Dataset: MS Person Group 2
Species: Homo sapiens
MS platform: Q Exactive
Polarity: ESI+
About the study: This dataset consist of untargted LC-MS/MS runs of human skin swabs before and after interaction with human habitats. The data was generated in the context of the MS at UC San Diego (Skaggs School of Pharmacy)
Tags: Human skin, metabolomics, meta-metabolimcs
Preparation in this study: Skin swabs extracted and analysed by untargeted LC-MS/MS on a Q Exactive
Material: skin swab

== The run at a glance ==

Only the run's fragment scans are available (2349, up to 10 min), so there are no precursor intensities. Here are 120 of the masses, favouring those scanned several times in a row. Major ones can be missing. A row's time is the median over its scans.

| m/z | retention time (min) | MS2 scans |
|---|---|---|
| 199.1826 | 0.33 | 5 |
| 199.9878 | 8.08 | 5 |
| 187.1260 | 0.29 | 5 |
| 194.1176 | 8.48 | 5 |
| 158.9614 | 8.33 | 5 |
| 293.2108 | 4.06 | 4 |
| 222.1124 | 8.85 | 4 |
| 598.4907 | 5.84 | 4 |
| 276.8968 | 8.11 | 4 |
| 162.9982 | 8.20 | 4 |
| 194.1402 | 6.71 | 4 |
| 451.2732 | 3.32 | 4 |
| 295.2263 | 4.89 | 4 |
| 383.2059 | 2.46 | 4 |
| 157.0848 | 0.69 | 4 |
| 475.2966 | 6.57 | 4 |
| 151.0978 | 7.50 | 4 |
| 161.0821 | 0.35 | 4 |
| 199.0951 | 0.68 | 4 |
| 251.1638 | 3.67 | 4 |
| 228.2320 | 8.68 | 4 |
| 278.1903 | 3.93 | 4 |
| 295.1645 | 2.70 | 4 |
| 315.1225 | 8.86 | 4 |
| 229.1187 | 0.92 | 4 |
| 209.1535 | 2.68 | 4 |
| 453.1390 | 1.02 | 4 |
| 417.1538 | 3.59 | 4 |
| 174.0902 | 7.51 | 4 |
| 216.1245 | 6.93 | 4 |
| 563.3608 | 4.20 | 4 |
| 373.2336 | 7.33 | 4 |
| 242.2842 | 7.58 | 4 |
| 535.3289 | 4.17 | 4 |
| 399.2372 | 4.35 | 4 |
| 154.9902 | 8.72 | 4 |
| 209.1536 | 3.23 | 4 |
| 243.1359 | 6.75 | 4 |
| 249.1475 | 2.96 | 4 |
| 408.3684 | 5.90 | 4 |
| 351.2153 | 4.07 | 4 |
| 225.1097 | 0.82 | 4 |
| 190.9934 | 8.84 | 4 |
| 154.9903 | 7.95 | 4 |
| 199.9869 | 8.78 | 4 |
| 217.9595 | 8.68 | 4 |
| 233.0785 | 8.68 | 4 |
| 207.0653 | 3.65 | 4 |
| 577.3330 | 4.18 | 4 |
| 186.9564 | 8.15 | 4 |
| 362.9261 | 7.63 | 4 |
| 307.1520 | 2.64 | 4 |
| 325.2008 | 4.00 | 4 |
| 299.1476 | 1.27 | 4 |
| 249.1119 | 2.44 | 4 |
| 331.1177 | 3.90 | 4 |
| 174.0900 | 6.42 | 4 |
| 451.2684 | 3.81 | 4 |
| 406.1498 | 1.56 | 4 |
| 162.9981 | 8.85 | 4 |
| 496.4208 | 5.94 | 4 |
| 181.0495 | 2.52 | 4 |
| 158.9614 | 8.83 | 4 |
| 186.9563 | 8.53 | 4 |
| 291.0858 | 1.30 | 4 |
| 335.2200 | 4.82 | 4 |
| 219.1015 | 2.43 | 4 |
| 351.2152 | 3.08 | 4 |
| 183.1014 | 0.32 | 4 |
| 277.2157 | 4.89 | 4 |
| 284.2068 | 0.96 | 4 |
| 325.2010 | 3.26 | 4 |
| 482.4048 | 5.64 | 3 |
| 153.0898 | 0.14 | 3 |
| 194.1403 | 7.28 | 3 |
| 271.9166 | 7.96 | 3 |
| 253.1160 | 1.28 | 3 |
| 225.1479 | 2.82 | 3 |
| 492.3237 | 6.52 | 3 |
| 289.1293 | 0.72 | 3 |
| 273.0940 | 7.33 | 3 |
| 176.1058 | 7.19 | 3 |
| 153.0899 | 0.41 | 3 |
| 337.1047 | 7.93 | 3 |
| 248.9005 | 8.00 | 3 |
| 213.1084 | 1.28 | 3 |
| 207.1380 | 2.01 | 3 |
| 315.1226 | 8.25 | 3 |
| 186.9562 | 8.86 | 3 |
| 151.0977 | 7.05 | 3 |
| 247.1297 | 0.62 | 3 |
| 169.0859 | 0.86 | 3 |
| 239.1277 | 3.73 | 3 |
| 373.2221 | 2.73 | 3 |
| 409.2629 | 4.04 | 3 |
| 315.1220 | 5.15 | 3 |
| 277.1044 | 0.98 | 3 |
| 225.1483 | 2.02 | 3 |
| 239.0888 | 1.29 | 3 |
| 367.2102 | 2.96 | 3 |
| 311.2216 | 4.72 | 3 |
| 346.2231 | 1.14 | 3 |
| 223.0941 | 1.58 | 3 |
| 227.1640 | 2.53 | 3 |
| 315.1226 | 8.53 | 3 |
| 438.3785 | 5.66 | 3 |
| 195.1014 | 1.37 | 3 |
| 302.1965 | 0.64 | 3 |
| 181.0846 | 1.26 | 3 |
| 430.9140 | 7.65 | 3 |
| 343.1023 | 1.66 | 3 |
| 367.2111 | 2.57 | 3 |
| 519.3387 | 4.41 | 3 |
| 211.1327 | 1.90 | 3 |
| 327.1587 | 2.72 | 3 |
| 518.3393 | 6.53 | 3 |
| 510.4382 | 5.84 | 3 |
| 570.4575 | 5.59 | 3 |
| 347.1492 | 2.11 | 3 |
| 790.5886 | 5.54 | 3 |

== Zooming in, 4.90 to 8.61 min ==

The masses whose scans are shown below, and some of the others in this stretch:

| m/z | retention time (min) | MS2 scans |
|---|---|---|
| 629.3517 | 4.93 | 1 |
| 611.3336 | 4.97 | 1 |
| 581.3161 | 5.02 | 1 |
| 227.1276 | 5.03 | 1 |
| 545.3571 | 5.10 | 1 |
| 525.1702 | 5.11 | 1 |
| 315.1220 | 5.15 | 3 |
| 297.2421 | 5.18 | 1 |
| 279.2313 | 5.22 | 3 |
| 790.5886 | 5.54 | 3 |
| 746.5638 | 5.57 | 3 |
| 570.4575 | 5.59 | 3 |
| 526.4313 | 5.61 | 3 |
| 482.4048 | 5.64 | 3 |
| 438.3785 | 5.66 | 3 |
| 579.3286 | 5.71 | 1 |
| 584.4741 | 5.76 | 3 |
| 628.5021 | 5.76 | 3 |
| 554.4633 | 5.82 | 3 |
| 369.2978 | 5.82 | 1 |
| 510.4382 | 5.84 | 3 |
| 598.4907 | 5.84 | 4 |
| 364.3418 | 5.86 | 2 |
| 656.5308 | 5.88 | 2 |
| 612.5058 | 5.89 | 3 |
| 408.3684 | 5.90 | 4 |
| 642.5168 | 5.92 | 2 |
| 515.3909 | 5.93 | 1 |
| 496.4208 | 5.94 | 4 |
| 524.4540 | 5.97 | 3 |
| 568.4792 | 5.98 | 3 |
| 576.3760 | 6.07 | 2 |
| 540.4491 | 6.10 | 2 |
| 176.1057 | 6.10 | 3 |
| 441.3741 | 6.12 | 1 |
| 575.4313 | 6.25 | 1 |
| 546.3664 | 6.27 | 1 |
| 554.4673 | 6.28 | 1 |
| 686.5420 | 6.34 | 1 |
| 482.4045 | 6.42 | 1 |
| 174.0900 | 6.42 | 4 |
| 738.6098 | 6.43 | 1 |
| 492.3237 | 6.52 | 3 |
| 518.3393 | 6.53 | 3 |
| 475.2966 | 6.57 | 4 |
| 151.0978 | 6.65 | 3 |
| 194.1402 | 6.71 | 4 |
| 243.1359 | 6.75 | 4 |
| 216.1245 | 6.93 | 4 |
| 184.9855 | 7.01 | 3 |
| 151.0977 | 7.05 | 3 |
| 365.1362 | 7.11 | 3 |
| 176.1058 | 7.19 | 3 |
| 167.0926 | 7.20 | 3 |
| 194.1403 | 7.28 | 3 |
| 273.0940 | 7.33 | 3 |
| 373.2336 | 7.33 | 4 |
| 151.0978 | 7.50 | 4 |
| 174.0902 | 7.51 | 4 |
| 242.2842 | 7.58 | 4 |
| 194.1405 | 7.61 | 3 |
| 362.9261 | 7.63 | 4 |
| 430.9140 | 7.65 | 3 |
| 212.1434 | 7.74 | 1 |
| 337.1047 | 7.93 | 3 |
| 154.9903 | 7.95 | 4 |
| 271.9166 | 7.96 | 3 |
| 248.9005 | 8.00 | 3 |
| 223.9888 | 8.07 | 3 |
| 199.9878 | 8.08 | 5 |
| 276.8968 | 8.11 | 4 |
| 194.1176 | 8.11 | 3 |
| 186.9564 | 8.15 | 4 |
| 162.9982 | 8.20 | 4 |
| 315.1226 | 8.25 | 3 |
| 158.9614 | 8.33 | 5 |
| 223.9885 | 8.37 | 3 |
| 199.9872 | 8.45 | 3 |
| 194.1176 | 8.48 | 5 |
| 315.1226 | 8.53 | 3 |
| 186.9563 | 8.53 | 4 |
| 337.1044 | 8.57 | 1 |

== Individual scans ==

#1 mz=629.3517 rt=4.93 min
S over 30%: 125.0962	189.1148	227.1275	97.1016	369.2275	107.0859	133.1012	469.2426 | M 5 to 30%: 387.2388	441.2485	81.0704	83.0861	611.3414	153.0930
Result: Neutral losses: H2O to 611.3414. By mass alone: 133.1012 C10H13+, 107.0859 C8H11+, 97.1016 C7H13+, 83.0861 C6H11+, 81.0704 C6H9+. No formula scored well. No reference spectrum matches.

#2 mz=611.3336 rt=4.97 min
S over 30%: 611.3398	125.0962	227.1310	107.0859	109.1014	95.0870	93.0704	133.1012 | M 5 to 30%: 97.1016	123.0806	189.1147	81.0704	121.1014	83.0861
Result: By mass alone: 133.1012 C10H13+, 121.1014 C9H13+, 109.1014 C8H13+, 107.0859 C8H11+, 97.1016 C7H13+, 93.0704 C7H9+, 83.0861 C6H11+, 81.0704 C6H9+. No formula scored well. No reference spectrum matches.

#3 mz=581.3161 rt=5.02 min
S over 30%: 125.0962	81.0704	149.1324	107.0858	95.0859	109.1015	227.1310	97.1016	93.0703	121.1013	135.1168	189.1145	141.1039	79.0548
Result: By mass alone: 149.1324 C11H17+, 135.1168 C10H15+, 121.1013 C9H13+, 109.1015 C8H13+, 107.0858 C8H11+, 97.1016 C7H13+, 95.0859 C7H11+, 93.0703 C7H9+, 81.0704 C6H9+, 79.0548 C6H7+. Ranked ion formulas (unconfirmed): C40H41N2O2+, score 0.09. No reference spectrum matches.

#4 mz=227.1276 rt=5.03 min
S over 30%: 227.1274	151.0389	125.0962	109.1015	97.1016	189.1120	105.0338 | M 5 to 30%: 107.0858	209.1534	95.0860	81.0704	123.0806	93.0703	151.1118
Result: Composition C12H19O4+; not identified further. (p = 0.98).
Peaks:
- 81.0704 C6H9+
- 93.0703 C7H9+
- 95.0860 C7H11+
- 97.1016 C7H13+
- 105.0338 C7H5O+
- 107.0858 C8H11+
- 109.1015 C8H13+
- 151.1118 C10H15O+
- 189.1120 C9H17O4+
- 227.1274 precursor

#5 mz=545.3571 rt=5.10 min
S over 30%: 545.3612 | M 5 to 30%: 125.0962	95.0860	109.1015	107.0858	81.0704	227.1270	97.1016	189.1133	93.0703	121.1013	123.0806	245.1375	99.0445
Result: By mass alone: 121.1013 C9H13+, 109.1015 C8H13+, 107.0858 C8H11+, 99.0445 C5H7O2+, 97.1016 C7H13+, 95.0860 C7H11+, 93.0703 C7H9+, 81.0704 C6H9+. No formula scored well. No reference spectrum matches.

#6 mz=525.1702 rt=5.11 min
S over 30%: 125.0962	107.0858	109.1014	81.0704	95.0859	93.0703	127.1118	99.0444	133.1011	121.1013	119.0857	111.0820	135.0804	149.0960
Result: By mass alone: 149.0960 C10H13O+, 133.1011 C10H13+, 127.1118 C8H15O+, 121.1013 C9H13+, 119.0857 C9H11+, 109.1014 C8H13+, 107.0858 C8H11+, 99.0444 C5H7O2+, 95.0859 C7H11+, 93.0703 C7H9+, 81.0704 C6H9+. Ranked ion formulas (unconfirmed): C35H25O5+, score 0.39. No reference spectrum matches.

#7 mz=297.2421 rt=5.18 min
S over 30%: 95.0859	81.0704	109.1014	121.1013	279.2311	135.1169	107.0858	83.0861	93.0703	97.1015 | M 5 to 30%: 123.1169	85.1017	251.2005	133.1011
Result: Composition C18H33O3+; not identified further. This scan alone may not settle the call. (p = 0.98).
Peaks:
- 81.0704 C6H9+
- 83.0861 C6H11+
- 85.1017 C6H13+
- 93.0703 C7H9+
- 95.0859 C7H11+
- 97.1015 C7H13+
- 107.0858 C8H11+
- 109.1014 C8H13+
- 121.1013 C9H13+
- 123.1169 C9H15+
- 133.1011 C10H13+
- 135.1169 C10H15+
- 251.2005 C16H27O2+
- 279.2311 C18H31O2+

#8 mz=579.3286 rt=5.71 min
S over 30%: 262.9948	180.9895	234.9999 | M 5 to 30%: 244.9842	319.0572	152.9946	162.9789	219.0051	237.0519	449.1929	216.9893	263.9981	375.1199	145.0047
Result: C28H52O10P+; most likely C28H51O10P as [M+H]+. No structure assigned. (p = 0.86).
Structure candidates for C28H51O10P [M+H]+, most likely first:
- 0.18 CCCCOC(=O)CC(C(=O)OCCCC)P(=O)(OCCCC)C(CC(=O)OCCCC)C(=O)OCCCC (in silico)
- 0.82 other
Peaks:
- 145.0047 C5H6O3P+
- 152.9946 C3H6O5P+
- 162.9789 C4H4O5P+
- 180.9895 C4H6O6P+
- 216.9893 C7H6O6P+
- 219.0051 C7H8O6P+
- 234.9999 C7H8O7P+
- 237.0519 C8H14O6P+
- 244.9842 C8H6O7P+
- 262.9948 C8H8O8P+
- 449.1929 C20H34O9P+

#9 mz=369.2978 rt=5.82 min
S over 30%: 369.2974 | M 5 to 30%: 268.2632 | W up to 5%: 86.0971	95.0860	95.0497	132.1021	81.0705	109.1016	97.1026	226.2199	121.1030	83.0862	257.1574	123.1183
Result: By mass alone: 132.1021 C6H14NO2+, 109.1016 C8H13+, 95.0860 C7H11+, 95.0497 C6H7O+, 86.0971 C5H12N+, 81.0705 C6H9+. Possible markers: 86.0971 (leucine or isoleucine immonium). No formula scored well. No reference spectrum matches.

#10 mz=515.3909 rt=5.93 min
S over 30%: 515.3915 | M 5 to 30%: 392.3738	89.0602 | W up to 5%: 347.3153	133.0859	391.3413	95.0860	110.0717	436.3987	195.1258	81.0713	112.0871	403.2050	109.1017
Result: Composition C27H56NaO7+; not identified further. This ion alone may not settle the call.

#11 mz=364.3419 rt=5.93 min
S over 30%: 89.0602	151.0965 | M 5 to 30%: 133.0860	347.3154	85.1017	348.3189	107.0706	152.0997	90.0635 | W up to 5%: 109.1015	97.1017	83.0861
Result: Tentatively 2-[2-(2-tetradecoxyethoxy)ethoxy]ethanol, CCCCCCCCCCCCCCOCCOCCOCCO or a related isomer (C20H42O4, [M+NH4]+). (p = 0.61).
Peaks:
- 85.1017 C6H13+
- 107.0706 C4H11O3+
- 151.0965 C6H15O4+
- 347.3154 C20H43O4+

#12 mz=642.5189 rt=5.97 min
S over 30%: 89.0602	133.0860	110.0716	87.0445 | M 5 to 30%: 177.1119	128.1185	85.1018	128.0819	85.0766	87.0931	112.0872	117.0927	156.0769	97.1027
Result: By mass alone: 156.0769 C6H10N3O2+, 133.0860 C6H13O3+, 128.1185 C6H14N3+, 128.0819 C5H10N3O+, 112.0872 C5H10N3+, 110.0716 C5H8N3+, 89.0602 C4H9O2+, 87.0445 C4H7O2+, 85.1018 C6H13+, 85.0766 C4H9N2+. Possible markers: 133.0860 (polyethylene glycol unit), 110.0716 (histidine immonium), 89.0602 (polyethylene glycol unit). No formula scored well. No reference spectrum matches.

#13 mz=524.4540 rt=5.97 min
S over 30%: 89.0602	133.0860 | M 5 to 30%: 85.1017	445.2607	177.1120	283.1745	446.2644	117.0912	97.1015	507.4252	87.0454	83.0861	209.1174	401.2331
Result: Tentatively CCCCCCCCCCCCCCCCOCCOCCOCCOCCOCCOCCO or a related isomer (C28H58O7, [M+NH4]+). (p = 0.52).
Structure candidates for C28H58O7 [M+NH4]+, most likely first:
- 0.45 CCCCCCCCCCCCCCCCOCCOCCOCCOCCOCCOCCO
- 0.55 other
Peaks:
- 83.0861 C6H11+
- 85.1017 C6H13+
- 97.1015 C7H13+
- 117.0912 C6H13O2+
- 209.1174 C12H17O3+
- 283.1745 C12H27O7+
- 507.4252 C28H59O7+

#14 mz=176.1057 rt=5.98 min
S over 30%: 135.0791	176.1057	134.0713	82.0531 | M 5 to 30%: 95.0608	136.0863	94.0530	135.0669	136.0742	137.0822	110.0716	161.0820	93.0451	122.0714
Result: By mass alone: 161.0820 C8H9N4+, 137.0822 C6H9N4+, 134.0713 C7H8N3+, 122.0714 C6H8N3+, 110.0716 C5H8N3+. No formula scored well. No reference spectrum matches.

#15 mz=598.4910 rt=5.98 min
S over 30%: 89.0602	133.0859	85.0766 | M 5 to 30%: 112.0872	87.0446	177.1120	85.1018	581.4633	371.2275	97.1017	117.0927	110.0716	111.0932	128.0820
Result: C31H68NO9+; most likely C31H64O9 as [M+NH4]+. No structure assigned. This scan alone may not settle the call. (p = 0.77).
Structure candidates for C31H64O9 [M+NH4]+, most likely first:
- 0.47 CCCCCCCCCCCCCCCOCCOCCOCCOCCOCCOCCOCCOCCO
- 0.53 other
Peaks:
- 85.1018 C6H13+
- 87.0446 C4H7O2+
- 97.1017 C7H13+
- 371.2275 C16H35O9+
- 581.4633 C31H65O9+

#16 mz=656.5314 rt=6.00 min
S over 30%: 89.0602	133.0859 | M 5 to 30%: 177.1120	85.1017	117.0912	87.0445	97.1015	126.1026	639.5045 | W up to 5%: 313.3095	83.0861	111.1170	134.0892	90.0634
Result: Tentatively CCCCCCCCCCCCCCCCOCCOCCOCCOCCOCCOCCOCCOCCOCCO or a related isomer (C34H70O10, [M+NH4]+). (p = 0.66). Class: Organooxygen compounds.
Peaks:
- 83.0861 C6H11+
- 85.1017 C6H13+
- 87.0445 C4H7O2+
- 97.1015 C7H13+
- 111.1170 C8H15+
- 117.0912 C6H13O2+
- 313.3095 C20H41O2+
- 639.5045 C34H71O10+

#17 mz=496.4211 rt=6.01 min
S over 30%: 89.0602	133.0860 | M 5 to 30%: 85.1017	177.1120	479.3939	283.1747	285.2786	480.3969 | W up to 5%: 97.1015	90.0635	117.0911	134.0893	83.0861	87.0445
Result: Tentatively 3,6,9,12,15,18-Hexaoxadotriacontan-1-ol, CCCCCCCCCCCCCCOCCOCCOCCOCCOCCOCCO or a related isomer (C26H54O7, [M+NH4]+). (p = 0.59).
Peaks:
- 85.1017 C6H13+
- 97.1015 C7H13+
- 283.1747 C12H27O7+
- 479.3939 C26H55O7+

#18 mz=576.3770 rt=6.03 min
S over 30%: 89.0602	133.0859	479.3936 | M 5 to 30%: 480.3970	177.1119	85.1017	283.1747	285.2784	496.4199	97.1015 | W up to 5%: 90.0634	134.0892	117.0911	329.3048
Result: Tentatively CCCCCCCCCCCCCCOCCOCCOCCOCCOCCOCCOS(=O)(=O)O or a related isomer (C26H54O10S, [M+NH4]+). (p = 0.54).
Peaks:
- 85.1017 C6H13+
- 89.0602 C4H9O2+
- 97.1015 C7H13+
- 117.0911 C6H13O2+
- 133.0859 C6H13O3+
- 177.1119 C8H17O4+
- 283.1747 C12H27O7+
- 285.2784 C18H37O2+
- 479.3936 C26H55O7+

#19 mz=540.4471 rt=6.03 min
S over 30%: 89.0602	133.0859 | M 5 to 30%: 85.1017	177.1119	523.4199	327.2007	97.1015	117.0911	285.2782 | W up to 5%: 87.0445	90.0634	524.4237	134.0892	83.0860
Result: Tentatively CCCCCCCCCCCCCCOCCOCCOCCOCCOCCOCCOCCO or a related isomer (C28H58O8, [M+NH4]+). (p = 0.53).
Peaks:
- 85.1017 C6H13+
- 87.0445 C4H7O2+
- 97.1015 C7H13+
- 117.0911 C6H13O2+
- 285.2782 C18H37O2+
- 327.2007 C14H31O8+
- 523.4199 C28H59O8+

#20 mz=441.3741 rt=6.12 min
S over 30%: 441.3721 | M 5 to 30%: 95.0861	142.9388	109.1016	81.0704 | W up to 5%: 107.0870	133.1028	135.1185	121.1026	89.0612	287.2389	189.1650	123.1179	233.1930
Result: Composition C30H49O2+; not identified further. This scan alone may not settle the call.

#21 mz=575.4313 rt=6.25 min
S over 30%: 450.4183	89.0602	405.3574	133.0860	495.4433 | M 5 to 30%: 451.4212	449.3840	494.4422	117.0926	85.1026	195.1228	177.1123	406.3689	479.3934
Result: By mass alone: 133.0860 C6H13O3+, 89.0602 C4H9O2+. Possible markers: 133.0860 (polyethylene glycol unit), 89.0602 (polyethylene glycol unit). No formula scored well. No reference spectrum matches.

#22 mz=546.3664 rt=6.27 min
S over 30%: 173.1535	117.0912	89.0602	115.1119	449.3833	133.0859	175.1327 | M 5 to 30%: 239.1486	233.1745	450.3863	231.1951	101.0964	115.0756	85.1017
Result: C25H56NO9S+; most likely C25H52O9S as [M+NH4]+. No structure assigned. This scan alone may not settle the call. (p = 0.85).
Structure candidates for C25H52O9S [M+NH4]+, most likely first:
- 0.38 CCCCCCCCCCCCCCCOCCOCCOCCOCCOCCOS(=O)(=O)O
- 0.62 other
Peaks:
- 85.1017 C6H13+
- 89.0602 C4H9O2+
- 101.0964 C6H13O+
- 115.0756 C6H11O2+
- 115.1119 C7H15O+
- 117.0912 C6H13O2+
- 133.0859 C6H13O3+
- 173.1535 C10H21O2+
- 175.1327 C9H19O3+
- 231.1951 C13H27O3+
- 233.1745 C12H25O4+
- 239.1486 C10H23O6+
- 449.3833 C25H53O6+

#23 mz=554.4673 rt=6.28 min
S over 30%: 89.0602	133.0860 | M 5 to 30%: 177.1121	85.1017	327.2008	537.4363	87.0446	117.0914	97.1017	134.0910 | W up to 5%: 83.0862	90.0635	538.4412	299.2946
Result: By mass alone: 133.0860 C6H13O3+, 117.0914 C6H13O2+, 97.1017 C7H13+, 89.0602 C4H9O2+, 87.0446 C4H7O2+, 85.1017 C6H13+. Possible markers: 133.0860 (polyethylene glycol unit), 89.0602 (polyethylene glycol unit). No formula scored well. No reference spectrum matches.

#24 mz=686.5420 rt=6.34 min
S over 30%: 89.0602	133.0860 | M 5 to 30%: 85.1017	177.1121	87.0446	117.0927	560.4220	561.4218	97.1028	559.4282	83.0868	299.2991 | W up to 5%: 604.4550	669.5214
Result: Tentatively CCCCCCCCCCCCCCCOCCOCCOCCOCCOCCOCCOCCOCCOCCOCCO or a related isomer (C35H72O11, [M+NH4]+). (p = 0.57). Class: Organooxygen compounds. This scan alone may not settle the call.
Peaks:
- 85.1017 C6H13+
- 87.0446 C4H7O2+
- 89.0602 C4H9O2+
- 133.0860 C6H13O3+
- 177.1121 C8H17O4+

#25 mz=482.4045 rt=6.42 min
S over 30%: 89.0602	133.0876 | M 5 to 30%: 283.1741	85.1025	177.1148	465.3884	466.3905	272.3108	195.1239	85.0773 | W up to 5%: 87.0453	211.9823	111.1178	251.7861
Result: C25H56NO7+; most likely C25H52O7 as [M+NH4]+. No structure assigned. This scan alone may not settle the call. (p = 0.93).
Peaks:
- 111.1178 C8H15+

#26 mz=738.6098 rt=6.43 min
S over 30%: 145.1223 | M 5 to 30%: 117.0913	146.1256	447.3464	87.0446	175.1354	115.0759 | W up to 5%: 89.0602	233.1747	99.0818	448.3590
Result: Best ion formula, uncertain: C40H84NO10+. This ion alone may not settle the call. (p = 0.60).
Peaks:
- 87.0446 C4H7O2+
- 115.0759 C6H11O2+
- 117.0913 C6H13O2+
- 145.1223 C8H17O2+

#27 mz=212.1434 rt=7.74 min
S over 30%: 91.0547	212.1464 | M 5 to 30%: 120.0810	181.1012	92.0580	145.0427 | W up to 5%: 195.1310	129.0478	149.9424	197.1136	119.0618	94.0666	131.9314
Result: Likely dibemethine, CN(Cc1ccccc1)Cc1ccccc1 (C15H17N, [M+H]+). (p = 0.78).
Structure candidates for C15H17N [M+H]+, most likely first:
- 0.78 dibemethine, CN(Cc1ccccc1)Cc1ccccc1
- 0.22 other
Peaks:
- 91.0547 C7H7+ benzyl/tropylium
- 120.0810 C8H10N+ (*N(C)Cc1ccccc1)
- 181.1012 C14H13+

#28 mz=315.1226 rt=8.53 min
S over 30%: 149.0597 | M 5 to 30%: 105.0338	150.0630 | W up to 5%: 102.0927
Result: Likely Diethylene glycol dibenzoate, O=C(OCCOCCOC(=O)c1ccccc1)c1ccccc1 or a close isomer (C18H18O5, [M+H]+). (p = 0.89).
Structure candidates for C18H18O5 [M+H]+, most likely first:
- 0.45 Diethylene glycol dibenzoate, O=C(OCCOCCOC(=O)c1ccccc1)c1ccccc1
- 0.55 other
Peaks:
- 105.0338 C7H5O+
- 149.0597 C9H9O2+

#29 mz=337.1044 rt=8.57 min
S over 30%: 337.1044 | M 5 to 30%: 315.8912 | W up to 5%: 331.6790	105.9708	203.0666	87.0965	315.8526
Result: Appears at about the same time as scan 28, and the two masses fit one molecule, C18H18O5, as [M+H]+ there and [M+Na]+ here. So this ion is probably C18H18NaO5+.

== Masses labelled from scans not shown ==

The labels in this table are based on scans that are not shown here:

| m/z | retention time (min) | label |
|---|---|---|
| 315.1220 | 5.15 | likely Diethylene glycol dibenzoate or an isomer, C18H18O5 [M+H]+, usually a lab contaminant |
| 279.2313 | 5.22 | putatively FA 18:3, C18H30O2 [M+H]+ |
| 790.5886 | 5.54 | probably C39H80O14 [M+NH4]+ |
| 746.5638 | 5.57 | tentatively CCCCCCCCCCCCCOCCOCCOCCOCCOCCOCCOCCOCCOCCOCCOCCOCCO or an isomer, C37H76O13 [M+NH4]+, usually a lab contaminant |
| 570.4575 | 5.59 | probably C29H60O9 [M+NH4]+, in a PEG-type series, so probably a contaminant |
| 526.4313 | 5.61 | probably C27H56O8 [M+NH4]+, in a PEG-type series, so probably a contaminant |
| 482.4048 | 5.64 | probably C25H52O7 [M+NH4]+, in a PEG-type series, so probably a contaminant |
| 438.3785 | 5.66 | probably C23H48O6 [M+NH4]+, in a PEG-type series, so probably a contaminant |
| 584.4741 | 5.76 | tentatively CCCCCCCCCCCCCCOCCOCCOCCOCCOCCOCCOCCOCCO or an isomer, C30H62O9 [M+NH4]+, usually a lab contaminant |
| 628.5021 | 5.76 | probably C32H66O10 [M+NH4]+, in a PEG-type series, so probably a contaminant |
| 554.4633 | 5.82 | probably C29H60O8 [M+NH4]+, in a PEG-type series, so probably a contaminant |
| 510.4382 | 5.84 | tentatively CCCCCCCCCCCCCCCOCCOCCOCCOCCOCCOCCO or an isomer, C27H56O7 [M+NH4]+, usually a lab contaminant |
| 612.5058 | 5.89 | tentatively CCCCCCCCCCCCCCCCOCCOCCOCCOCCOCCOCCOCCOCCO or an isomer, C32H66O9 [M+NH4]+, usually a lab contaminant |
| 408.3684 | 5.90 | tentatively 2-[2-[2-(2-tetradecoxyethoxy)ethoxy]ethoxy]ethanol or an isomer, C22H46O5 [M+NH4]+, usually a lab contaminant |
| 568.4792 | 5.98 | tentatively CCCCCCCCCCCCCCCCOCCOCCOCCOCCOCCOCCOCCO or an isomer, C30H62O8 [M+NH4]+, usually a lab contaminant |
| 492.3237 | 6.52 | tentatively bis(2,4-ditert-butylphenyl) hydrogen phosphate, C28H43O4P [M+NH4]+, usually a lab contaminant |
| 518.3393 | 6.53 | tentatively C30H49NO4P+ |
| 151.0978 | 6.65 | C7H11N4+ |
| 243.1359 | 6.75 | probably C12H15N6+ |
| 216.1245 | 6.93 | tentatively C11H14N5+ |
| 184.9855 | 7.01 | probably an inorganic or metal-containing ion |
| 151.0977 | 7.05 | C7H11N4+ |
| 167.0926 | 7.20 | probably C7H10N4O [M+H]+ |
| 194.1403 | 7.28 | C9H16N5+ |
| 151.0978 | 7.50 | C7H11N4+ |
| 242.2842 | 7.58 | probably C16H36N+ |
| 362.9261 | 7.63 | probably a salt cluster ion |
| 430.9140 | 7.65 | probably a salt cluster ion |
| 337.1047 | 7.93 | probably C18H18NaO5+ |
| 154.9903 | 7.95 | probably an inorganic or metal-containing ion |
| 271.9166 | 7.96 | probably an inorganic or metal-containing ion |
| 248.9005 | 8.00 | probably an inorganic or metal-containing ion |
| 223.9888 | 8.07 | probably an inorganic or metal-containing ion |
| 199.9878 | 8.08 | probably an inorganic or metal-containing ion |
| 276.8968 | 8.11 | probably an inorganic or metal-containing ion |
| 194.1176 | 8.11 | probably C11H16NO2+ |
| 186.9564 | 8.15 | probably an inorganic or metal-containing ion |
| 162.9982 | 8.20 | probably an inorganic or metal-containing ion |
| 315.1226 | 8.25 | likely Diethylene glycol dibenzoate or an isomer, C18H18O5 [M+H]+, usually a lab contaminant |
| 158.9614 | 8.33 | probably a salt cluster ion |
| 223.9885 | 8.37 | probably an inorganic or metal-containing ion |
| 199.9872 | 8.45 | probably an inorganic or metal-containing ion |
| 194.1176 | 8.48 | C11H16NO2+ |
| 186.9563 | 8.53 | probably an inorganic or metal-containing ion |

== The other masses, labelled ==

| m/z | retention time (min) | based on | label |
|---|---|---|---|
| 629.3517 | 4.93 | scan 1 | unknown |
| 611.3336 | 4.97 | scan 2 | unknown |
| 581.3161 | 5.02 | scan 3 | unknown |
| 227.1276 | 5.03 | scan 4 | C12H19O4+ |
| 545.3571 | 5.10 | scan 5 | unknown |
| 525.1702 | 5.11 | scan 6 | unknown |
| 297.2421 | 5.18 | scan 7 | probably C18H33O3+ |
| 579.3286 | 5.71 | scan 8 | probably C28H51O10P [M+H]+ |
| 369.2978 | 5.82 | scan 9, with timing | probably [M+Na]+ of the molecule that gives 364.3418 (tentatively 2-[2-(2-tetradecoxyethoxy)ethoxy]ethanol or an isomer), usually a lab contaminant |
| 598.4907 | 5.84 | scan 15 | probably C31H64O9 [M+NH4]+, in a PEG-type series, so probably a contaminant |
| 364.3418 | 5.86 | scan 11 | tentatively 2-[2-(2-tetradecoxyethoxy)ethoxy]ethanol or an isomer, C20H42O4 [M+NH4]+, usually a lab contaminant |
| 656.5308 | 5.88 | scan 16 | tentatively CCCCCCCCCCCCCCCCOCCOCCOCCOCCOCCOCCOCCOCCOCCO or an isomer, C34H70O10 [M+NH4]+, usually a lab contaminant |
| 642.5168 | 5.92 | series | likely a PEG-type polymer or detergent, in a series 44.026 Da apart in neutral mass |
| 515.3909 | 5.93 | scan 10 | probably C27H56NaO7+ |
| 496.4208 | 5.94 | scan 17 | tentatively 3,6,9,12,15,18-Hexaoxadotriacontan-1-ol or an isomer, C26H54O7 [M+NH4]+, usually a lab contaminant |
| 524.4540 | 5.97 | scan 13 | tentatively CCCCCCCCCCCCCCCCOCCOCCOCCOCCOCCOCCO or an isomer, C28H58O7 [M+NH4]+, usually a lab contaminant |
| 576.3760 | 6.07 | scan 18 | tentatively CCCCCCCCCCCCCCOCCOCCOCCOCCOCCOCCOS(=O)(=O)O or an isomer, C26H54O10S [M+NH4]+, usually a lab contaminant |
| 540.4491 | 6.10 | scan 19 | tentatively CCCCCCCCCCCCCCOCCOCCOCCOCCOCCOCCOCCO or an isomer, C28H58O8 [M+NH4]+, usually a lab contaminant |
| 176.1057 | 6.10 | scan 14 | unknown |
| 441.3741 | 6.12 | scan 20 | probably C30H49O2+ |
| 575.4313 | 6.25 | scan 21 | unknown |
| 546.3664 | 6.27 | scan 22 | probably C25H52O9S [M+NH4]+, in a PEG-type series, so probably a contaminant |
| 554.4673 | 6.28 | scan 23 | unknown |
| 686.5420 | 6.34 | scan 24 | tentatively CCCCCCCCCCCCCCCOCCOCCOCCOCCOCCOCCOCCOCCOCCOCCO or an isomer, C35H72O11 [M+NH4]+, usually a lab contaminant |
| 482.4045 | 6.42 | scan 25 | probably C25H52O7 [M+NH4]+ |
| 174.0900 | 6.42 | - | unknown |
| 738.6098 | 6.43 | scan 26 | tentatively C40H84NO10+ |
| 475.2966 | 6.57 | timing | probably [M+H]+ of the molecule that gives 492.3237 (C28H43O4P), usually a lab contaminant |
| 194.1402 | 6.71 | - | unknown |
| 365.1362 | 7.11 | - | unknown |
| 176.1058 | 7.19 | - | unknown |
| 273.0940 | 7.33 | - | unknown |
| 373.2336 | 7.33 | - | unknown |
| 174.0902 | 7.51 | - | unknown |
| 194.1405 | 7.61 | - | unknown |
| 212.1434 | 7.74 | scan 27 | likely dibemethine, C15H17N [M+H]+ |
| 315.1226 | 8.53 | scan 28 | likely Diethylene glycol dibenzoate or an isomer, C18H18O5 [M+H]+, usually a lab contaminant |
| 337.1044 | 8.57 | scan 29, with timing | probably [M+Na]+ of the molecule that gives 315.1226 (likely Diethylene glycol dibenzoate or an isomer), usually a lab contaminant |

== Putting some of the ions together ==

- At 5.86 min, 2 masses probably come from one molecule, tentatively 2-[2-(2-tetradecoxyethoxy)ethoxy]ethanol or an isomer (C20H42O4), usually a lab contaminant: 364.3418 [M+NH4]+ and 369.2978 [M+Na]+.
- At 6.52 min, 2 masses probably come from one molecule, tentatively bis(2,4-ditert-butylphenyl) hydrogen phosphate (C28H43O4P), usually a lab contaminant: 492.3237 [M+NH4]+ and 475.2966 [M+H]+.
- At 8.53 min, 2 masses probably come from one molecule, likely Diethylene glycol dibenzoate or an isomer (C18H18O5), usually a lab contaminant: 315.1226 [M+H]+ and 337.1044 [M+Na]+.